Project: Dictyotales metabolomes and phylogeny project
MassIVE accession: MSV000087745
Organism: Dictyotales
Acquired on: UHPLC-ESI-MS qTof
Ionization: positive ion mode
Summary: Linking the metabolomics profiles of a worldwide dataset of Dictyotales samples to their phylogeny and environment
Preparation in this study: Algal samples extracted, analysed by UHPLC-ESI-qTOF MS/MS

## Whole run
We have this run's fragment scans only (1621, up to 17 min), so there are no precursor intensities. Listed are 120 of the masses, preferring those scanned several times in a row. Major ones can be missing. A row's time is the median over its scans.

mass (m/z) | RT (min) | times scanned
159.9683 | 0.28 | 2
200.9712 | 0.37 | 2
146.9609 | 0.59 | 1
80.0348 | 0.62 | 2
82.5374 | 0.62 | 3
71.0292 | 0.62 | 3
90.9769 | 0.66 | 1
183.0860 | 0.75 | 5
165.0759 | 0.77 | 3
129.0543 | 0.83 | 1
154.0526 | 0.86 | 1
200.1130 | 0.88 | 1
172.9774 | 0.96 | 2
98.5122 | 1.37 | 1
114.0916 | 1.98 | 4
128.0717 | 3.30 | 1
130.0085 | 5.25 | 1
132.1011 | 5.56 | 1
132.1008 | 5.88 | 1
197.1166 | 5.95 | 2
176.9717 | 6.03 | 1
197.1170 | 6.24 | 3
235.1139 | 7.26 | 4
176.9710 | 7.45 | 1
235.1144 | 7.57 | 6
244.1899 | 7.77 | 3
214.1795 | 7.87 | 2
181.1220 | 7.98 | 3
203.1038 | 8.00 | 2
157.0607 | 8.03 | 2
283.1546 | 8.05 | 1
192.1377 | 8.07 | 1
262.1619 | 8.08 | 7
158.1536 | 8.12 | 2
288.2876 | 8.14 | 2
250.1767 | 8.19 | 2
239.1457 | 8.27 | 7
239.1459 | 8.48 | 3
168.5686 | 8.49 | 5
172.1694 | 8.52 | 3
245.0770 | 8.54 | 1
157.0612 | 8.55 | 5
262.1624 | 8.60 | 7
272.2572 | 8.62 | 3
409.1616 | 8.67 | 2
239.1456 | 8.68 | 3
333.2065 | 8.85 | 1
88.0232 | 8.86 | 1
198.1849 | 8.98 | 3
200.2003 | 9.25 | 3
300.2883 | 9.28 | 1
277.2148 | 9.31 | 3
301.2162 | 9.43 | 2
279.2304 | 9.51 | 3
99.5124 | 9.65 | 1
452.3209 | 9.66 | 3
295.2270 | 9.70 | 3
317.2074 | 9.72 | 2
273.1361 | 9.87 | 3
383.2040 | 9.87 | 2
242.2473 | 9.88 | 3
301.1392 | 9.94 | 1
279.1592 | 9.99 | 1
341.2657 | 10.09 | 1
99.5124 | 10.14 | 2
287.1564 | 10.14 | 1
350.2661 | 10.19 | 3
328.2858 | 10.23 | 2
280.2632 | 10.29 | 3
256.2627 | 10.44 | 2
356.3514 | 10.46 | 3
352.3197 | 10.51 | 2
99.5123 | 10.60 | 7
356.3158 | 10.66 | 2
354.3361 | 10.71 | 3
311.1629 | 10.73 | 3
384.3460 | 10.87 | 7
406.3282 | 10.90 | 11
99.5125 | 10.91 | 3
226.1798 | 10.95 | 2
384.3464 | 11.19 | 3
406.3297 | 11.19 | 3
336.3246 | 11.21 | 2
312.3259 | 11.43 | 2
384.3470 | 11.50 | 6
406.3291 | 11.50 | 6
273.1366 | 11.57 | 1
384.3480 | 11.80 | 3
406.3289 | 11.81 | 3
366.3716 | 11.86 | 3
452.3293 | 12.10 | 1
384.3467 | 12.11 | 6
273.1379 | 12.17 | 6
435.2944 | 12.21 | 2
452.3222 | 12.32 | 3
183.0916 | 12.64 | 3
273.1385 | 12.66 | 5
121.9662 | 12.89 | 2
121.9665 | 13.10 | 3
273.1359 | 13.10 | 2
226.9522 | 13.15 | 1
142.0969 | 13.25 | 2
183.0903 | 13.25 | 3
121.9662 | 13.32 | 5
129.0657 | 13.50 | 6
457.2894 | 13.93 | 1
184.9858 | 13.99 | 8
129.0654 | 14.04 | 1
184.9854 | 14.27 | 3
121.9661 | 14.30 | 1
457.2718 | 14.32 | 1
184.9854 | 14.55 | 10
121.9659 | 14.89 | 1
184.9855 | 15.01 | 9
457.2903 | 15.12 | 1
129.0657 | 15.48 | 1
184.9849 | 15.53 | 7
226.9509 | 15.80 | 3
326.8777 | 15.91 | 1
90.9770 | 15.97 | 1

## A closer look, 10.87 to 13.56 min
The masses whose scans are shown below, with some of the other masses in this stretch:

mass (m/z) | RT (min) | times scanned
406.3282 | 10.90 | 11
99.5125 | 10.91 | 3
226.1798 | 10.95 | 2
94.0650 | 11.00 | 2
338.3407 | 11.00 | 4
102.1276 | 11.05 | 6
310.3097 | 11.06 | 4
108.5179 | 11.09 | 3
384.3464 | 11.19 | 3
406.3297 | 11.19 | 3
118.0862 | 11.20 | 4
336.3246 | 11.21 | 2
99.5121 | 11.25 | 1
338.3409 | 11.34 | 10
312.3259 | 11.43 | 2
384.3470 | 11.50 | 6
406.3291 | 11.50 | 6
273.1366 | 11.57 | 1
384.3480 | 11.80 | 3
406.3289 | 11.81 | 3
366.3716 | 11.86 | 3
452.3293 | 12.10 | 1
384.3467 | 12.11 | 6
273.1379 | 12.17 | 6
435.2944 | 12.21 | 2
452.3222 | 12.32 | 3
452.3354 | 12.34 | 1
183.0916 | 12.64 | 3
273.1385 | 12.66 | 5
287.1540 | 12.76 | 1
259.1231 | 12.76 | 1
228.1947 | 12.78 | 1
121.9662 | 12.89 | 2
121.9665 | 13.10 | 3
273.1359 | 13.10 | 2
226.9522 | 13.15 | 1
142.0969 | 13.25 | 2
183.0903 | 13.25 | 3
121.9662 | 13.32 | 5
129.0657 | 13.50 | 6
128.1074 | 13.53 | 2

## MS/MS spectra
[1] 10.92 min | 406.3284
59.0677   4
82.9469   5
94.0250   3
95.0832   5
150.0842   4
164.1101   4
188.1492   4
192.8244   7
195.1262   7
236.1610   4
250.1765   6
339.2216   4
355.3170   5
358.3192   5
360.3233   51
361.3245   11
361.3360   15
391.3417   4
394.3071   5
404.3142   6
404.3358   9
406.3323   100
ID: Ion formula probably C25H44NO3+. A better scan would help confirm this.

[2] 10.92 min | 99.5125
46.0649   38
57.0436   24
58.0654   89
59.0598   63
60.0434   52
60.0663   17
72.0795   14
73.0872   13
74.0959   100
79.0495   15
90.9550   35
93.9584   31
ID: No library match. No formula scored well.

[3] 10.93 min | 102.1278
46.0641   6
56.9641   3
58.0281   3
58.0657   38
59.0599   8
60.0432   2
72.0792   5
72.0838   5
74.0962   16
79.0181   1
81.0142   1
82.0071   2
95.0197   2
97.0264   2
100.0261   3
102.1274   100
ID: [M+H]+ of C6H15N; best candidate, uncertain: Triethylamine, CCN(CC)CC. Estimated probability 0.60. Class: Organonitrogen compounds. A better scan would help confirm this.
Structure candidates for C6H15N [M+H]+, most likely first:
  Triethylamine, CCN(CC)CC: 0.60
  none of these: 0.40
Assigned peaks:
  102.1274 = C6H16N+ precursor
  74.0962 = C4H12N+
  58.0657 = C3H8N+

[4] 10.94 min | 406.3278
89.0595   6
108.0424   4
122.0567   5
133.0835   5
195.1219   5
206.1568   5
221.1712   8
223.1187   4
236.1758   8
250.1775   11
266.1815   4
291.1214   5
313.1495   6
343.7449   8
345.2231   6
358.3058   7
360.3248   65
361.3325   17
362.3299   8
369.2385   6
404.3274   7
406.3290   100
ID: Likely formula C23H45NO3 ([M+Na]+, ion C23H45NNaO3+). Another ion of the same compound would help confirm this. Estimated probability 0.87.
Assigned peaks:
  406.3290 = C23H45NNaO3+ precursor
  360.3248 = C22H43NNaO+
  250.1775 = C13H25NNaO2+
  122.0567 = C5H9NNaO+
  108.0424 = C4H7NNaO+

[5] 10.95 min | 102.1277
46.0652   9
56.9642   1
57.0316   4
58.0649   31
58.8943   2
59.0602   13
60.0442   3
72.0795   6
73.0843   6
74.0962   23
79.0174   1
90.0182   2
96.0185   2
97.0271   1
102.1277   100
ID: [M+H]+ of C6H15N; best candidate, uncertain: Triethylamine, CCN(CC)CC. A better scan would help confirm this. Estimated probability 0.60.
Structure candidates for C6H15N [M+H]+, most likely first:
  Triethylamine, CCN(CC)CC: 0.60
  none of these: 0.40
Assigned peaks:
  102.1277 = C6H16N+ precursor
  74.0962 = C4H12N+
  58.0649 = C3H8N+
  46.0652 = C2H8N+

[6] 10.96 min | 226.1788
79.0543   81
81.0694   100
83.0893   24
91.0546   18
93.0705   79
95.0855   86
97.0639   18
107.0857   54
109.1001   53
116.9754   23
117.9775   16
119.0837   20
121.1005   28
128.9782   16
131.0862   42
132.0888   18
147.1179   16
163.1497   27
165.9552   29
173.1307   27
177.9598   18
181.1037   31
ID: The ion is C13H24NO2+. Estimated probability 0.99.
Assigned peaks:
  131.0862 = C10H11+
  121.1005 = C9H13+
  107.0857 = C8H11+
  97.0639 = C6H9O+
  95.0855 = C7H11+
  93.0705 = C7H9+
  91.0546 = C7H7+
  81.0694 = C6H9+
  79.0543 = C6H7+

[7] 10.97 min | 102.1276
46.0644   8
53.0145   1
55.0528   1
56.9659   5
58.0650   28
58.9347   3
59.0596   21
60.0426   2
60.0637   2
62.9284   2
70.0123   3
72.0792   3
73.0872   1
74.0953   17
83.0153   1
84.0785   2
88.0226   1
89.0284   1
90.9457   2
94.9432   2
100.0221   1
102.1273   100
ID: The ion is C6H16N+. A better scan would help confirm this.

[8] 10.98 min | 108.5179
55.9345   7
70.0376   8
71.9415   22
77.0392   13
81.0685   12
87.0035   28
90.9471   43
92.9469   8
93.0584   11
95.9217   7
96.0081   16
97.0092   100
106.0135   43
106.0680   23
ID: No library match. No formula scored well.

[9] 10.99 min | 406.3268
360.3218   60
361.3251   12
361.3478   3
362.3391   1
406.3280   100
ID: Likely formula C23H45NO3 ([M+Na]+, ion C23H45NNaO3+). Another ion of the same compound would help confirm this. Estimated probability 0.92.
Assigned peaks:
  406.3280 = C23H45NNaO3+ precursor
  360.3218 = C22H43NNaO+

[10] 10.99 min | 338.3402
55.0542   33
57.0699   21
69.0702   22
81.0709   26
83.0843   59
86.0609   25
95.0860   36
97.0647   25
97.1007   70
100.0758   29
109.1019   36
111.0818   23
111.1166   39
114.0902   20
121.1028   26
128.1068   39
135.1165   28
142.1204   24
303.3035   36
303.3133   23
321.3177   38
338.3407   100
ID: A weak lead: FA 22:1 amide, C22H43NO, [M+H]+. Estimated probability 0.57.
Assigned peaks:
  338.3407 = C22H44NO+ precursor
  303.3035 = C22H39+
  135.1165 = C10H15+
  128.1068 = C7H14NO+
  111.1166 = C8H15+
  109.1019 = C8H13+
  100.0758 = C5H10NO+
  97.1007 = C7H13+
  97.0647 = C6H9O+
  95.0860 = C7H11+
  86.0609 = C4H8NO+
  69.0702 = C5H9+
  57.0699 = C4H9+
  55.0542 = C4H7+

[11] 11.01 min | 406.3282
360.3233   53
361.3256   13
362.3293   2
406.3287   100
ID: The ion is C25H44NO3+. A better scan would help confirm this.

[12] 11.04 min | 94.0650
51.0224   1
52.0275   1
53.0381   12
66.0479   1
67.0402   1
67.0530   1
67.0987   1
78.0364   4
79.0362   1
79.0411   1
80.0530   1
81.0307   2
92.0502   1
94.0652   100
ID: The ion is C6H8N+. A better scan would help confirm this. Estimated probability 0.98.
Assigned peaks:
  94.0652 = C6H8N+ precursor
  53.0381 = C4H5+
  51.0224 = C4H3+

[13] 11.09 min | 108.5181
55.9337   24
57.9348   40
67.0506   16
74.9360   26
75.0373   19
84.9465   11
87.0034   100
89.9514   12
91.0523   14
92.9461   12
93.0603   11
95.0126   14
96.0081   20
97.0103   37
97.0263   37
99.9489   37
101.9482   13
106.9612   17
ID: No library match. No formula scored well.

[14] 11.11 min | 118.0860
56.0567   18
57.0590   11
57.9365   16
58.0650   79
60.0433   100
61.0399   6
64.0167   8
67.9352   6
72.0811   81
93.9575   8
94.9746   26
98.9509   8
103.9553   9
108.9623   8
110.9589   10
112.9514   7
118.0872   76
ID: The ion is C5H12NO2+.

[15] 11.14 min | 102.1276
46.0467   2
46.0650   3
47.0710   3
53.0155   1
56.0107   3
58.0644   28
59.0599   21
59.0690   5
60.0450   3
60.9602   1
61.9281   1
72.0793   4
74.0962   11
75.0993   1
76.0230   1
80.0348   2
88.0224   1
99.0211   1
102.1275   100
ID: [M+H]+ of C6H15N; best candidate, uncertain: Triethylamine, CCN(CC)CC. Estimated probability 0.61. Class: Organonitrogen compounds. A better scan would help confirm this.
Structure candidates for C6H15N [M+H]+, most likely first:
  Triethylamine, CCN(CC)CC: 0.61
  none of these: 0.39
Assigned peaks:
  102.1275 = C6H16N+ precursor
  74.0962 = C4H12N+
  58.0644 = C3H8N+
  46.0650 = C2H8N+

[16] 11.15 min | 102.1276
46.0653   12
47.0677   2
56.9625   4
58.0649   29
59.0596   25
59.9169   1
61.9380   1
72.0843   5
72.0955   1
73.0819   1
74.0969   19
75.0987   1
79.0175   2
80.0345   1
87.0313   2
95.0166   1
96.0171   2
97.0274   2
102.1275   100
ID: [M+H]+ of C6H15N; best candidate, uncertain: Triethylamine, CCN(CC)CC. Estimated probability 0.61. Class: Organonitrogen compounds. A better scan would help confirm this.
Structure candidates for C6H15N [M+H]+, most likely first:
  Triethylamine, CCN(CC)CC: 0.61
  none of these: 0.39
Assigned peaks:
  102.1275 = C6H16N+ precursor
  74.0969 = C4H12N+
  58.0649 = C3H8N+
  46.0653 = C2H8N+

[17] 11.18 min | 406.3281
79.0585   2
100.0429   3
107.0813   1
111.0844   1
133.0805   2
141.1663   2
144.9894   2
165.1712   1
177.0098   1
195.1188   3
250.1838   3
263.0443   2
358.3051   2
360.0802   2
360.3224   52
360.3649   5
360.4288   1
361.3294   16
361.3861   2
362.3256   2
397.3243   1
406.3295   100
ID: The ion is C25H44NO3+. A better scan would help confirm this.

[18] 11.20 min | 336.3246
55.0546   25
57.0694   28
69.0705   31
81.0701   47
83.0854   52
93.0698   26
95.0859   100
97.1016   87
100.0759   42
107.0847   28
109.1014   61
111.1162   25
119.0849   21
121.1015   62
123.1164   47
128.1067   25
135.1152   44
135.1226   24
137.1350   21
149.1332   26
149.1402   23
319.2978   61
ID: Likely formula C22H41NO ([M+H]+, ion C22H42NO+). Estimated probability 0.90.
Assigned peaks:
  319.2978 = C22H39O+
  149.1332 = C11H17+
  128.1067 = C7H14NO+
  123.1164 = C9H15+
  121.1015 = C9H13+
  119.0849 = C9H11+
  111.1162 = C8H15+
  109.1014 = C8H13+
  107.0847 = C8H11+
  100.0759 = C5H10NO+
  97.1016 = C7H13+
  95.0859 = C7H11+
  93.0698 = C7H9+
  83.0854 = C6H11+
  81.0701 = C6H9+
  69.0705 = C5H9+
  57.0694 = C4H9+
  55.0546 = C4H7+

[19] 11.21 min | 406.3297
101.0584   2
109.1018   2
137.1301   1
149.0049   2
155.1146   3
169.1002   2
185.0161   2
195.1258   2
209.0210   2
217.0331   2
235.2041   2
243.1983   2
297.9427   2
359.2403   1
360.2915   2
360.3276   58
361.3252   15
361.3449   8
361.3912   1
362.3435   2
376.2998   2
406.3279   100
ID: The ion is C23H45NNaO3+. Another ion of the same compound would help confirm this.

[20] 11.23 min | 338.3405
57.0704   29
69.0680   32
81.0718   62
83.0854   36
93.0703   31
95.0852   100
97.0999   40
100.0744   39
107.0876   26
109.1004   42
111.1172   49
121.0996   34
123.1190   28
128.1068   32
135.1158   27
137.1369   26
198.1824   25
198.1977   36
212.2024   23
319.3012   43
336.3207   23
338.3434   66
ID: The ion is C22H44NO+.

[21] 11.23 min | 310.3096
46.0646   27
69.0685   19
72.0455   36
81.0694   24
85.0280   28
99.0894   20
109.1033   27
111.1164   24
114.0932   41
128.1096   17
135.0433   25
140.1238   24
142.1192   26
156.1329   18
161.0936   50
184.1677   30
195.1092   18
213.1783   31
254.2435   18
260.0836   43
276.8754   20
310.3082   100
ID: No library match. No formula scored well. Low-mass fragments fit 111.1164 C8H15+, 85.0280 C4H5O2+, 81.0694 C6H9+, 46.0646 C2H8N+.

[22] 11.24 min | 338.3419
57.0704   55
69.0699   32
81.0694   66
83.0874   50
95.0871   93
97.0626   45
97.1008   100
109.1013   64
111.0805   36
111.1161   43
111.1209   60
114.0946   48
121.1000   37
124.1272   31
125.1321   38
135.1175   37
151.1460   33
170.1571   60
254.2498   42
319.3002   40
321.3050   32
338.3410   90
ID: A weak lead: FA 22:1 amide, C22H43NO, [M+H]+.

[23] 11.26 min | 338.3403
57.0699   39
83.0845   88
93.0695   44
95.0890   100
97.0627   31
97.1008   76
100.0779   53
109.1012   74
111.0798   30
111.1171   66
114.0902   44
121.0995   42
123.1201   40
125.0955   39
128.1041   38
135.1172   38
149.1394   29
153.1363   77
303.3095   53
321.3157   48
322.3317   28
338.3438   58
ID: The ion is C22H44NO+.

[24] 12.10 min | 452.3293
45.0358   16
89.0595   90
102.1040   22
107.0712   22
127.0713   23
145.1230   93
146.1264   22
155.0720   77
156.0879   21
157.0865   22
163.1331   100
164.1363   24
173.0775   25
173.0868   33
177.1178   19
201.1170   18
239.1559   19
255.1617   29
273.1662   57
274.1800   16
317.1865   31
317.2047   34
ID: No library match. No formula scored well. Low-mass fragments fit 163.1331 C8H19O3+, 157.0865 C8H13O3+, 145.1230 C8H17O2+, 107.0712 C4H11O3+, 89.0595 C4H9O2+.

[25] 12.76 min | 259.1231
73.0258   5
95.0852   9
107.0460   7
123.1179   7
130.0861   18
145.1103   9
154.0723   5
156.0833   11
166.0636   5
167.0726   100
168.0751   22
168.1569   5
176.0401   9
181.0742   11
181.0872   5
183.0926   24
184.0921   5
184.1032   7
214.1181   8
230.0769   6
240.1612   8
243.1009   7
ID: Ion formula probably C18H15N2+. Estimated probability 0.58.
Assigned peaks:
  183.0926 = C12H11N2+
  167.0726 = C12H9N+•

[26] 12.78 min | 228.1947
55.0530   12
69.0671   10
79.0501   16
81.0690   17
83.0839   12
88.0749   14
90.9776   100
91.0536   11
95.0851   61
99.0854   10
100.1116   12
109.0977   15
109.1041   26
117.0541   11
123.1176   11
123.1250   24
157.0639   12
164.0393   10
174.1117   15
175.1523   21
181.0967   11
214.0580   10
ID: Ion formula probably C13H26NO2+. Much of the strong signal is not assigned to this ion.

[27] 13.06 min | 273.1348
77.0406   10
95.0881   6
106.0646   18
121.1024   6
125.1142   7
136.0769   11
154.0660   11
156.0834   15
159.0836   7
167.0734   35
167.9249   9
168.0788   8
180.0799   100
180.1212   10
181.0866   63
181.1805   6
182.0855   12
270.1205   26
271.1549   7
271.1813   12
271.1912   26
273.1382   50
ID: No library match. No formula scored well. Low-mass fragments fit 154.0660 C11H8N+, 106.0646 C7H8N+.

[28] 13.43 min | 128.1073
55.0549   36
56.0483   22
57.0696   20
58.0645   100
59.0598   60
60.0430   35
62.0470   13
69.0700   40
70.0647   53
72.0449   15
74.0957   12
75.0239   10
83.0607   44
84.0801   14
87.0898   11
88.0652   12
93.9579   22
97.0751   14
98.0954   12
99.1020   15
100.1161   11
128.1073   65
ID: Likely formula C7H13NO ([M+H]+, ion C7H14NO+). A better scan would help confirm this. Estimated probability 0.79.
Assigned peaks:
  128.1073 = C7H14NO+ precursor
  84.0801 = C5H10N+
  74.0957 = C4H12N+
  72.0449 = C3H6NO+
  70.0647 = C4H8N+
  69.0700 = C5H9+
  58.0645 = C3H8N+
  57.0696 = C4H9+
  55.0549 = C4H7+

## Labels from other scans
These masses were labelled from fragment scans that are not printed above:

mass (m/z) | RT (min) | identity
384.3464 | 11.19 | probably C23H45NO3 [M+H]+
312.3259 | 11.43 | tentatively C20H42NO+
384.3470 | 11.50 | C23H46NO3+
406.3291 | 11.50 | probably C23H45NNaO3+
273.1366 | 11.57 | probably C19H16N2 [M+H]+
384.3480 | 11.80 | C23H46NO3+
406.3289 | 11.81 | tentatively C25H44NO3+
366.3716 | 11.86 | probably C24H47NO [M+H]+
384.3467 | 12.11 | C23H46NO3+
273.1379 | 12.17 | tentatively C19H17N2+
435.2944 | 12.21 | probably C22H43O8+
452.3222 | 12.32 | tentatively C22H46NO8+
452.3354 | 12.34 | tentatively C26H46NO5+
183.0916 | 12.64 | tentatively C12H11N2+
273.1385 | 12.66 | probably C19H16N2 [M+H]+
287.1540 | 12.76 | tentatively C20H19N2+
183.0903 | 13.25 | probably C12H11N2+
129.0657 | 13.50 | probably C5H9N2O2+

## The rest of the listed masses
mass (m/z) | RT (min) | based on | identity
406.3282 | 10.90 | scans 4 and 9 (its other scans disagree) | probably C23H45NO3 [M+Na]+
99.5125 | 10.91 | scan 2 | unknown
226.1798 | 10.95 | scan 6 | C13H24NO2+
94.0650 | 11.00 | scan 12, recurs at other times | probably C6H8N+ (perhaps background, or a peak's tail)
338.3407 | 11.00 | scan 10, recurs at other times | tentatively FA 22:1 amide, C22H43NO [M+H]+, usually a lab contaminant (perhaps background, or a peak's tail)
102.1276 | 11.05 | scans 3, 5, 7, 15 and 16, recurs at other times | tentatively Triethylamine, C6H15N [M+H]+, usually a lab contaminant (perhaps background, or a peak's tail)
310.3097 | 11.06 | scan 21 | unknown
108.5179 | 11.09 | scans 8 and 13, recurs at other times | unknown (perhaps background, or a peak's tail)
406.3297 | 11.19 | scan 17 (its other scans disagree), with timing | probably C25H44NO3+, though it may just be [M+Na]+ of the molecule that gives 384.3464 (C23H45NO3)
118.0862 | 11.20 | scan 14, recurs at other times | probably C5H12NO2+ (perhaps background, or a peak's tail)
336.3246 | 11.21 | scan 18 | probably C22H41NO [M+H]+
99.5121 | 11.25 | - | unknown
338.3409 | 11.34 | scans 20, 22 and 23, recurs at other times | tentatively FA 22:1 amide, C22H43NO [M+H]+, usually a lab contaminant (perhaps background, or a peak's tail)
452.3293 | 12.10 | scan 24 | unknown
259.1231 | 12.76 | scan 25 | tentatively C18H15N2+
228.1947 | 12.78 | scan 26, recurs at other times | tentatively C13H26NO2+ (the spectrum may be mixed) (perhaps background, or a peak's tail)
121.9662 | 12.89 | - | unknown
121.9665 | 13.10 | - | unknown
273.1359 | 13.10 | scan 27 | unknown
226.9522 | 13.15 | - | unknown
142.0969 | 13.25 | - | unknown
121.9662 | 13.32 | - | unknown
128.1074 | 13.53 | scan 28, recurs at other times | probably C7H13NO [M+H]+ (perhaps background, or a peak's tail)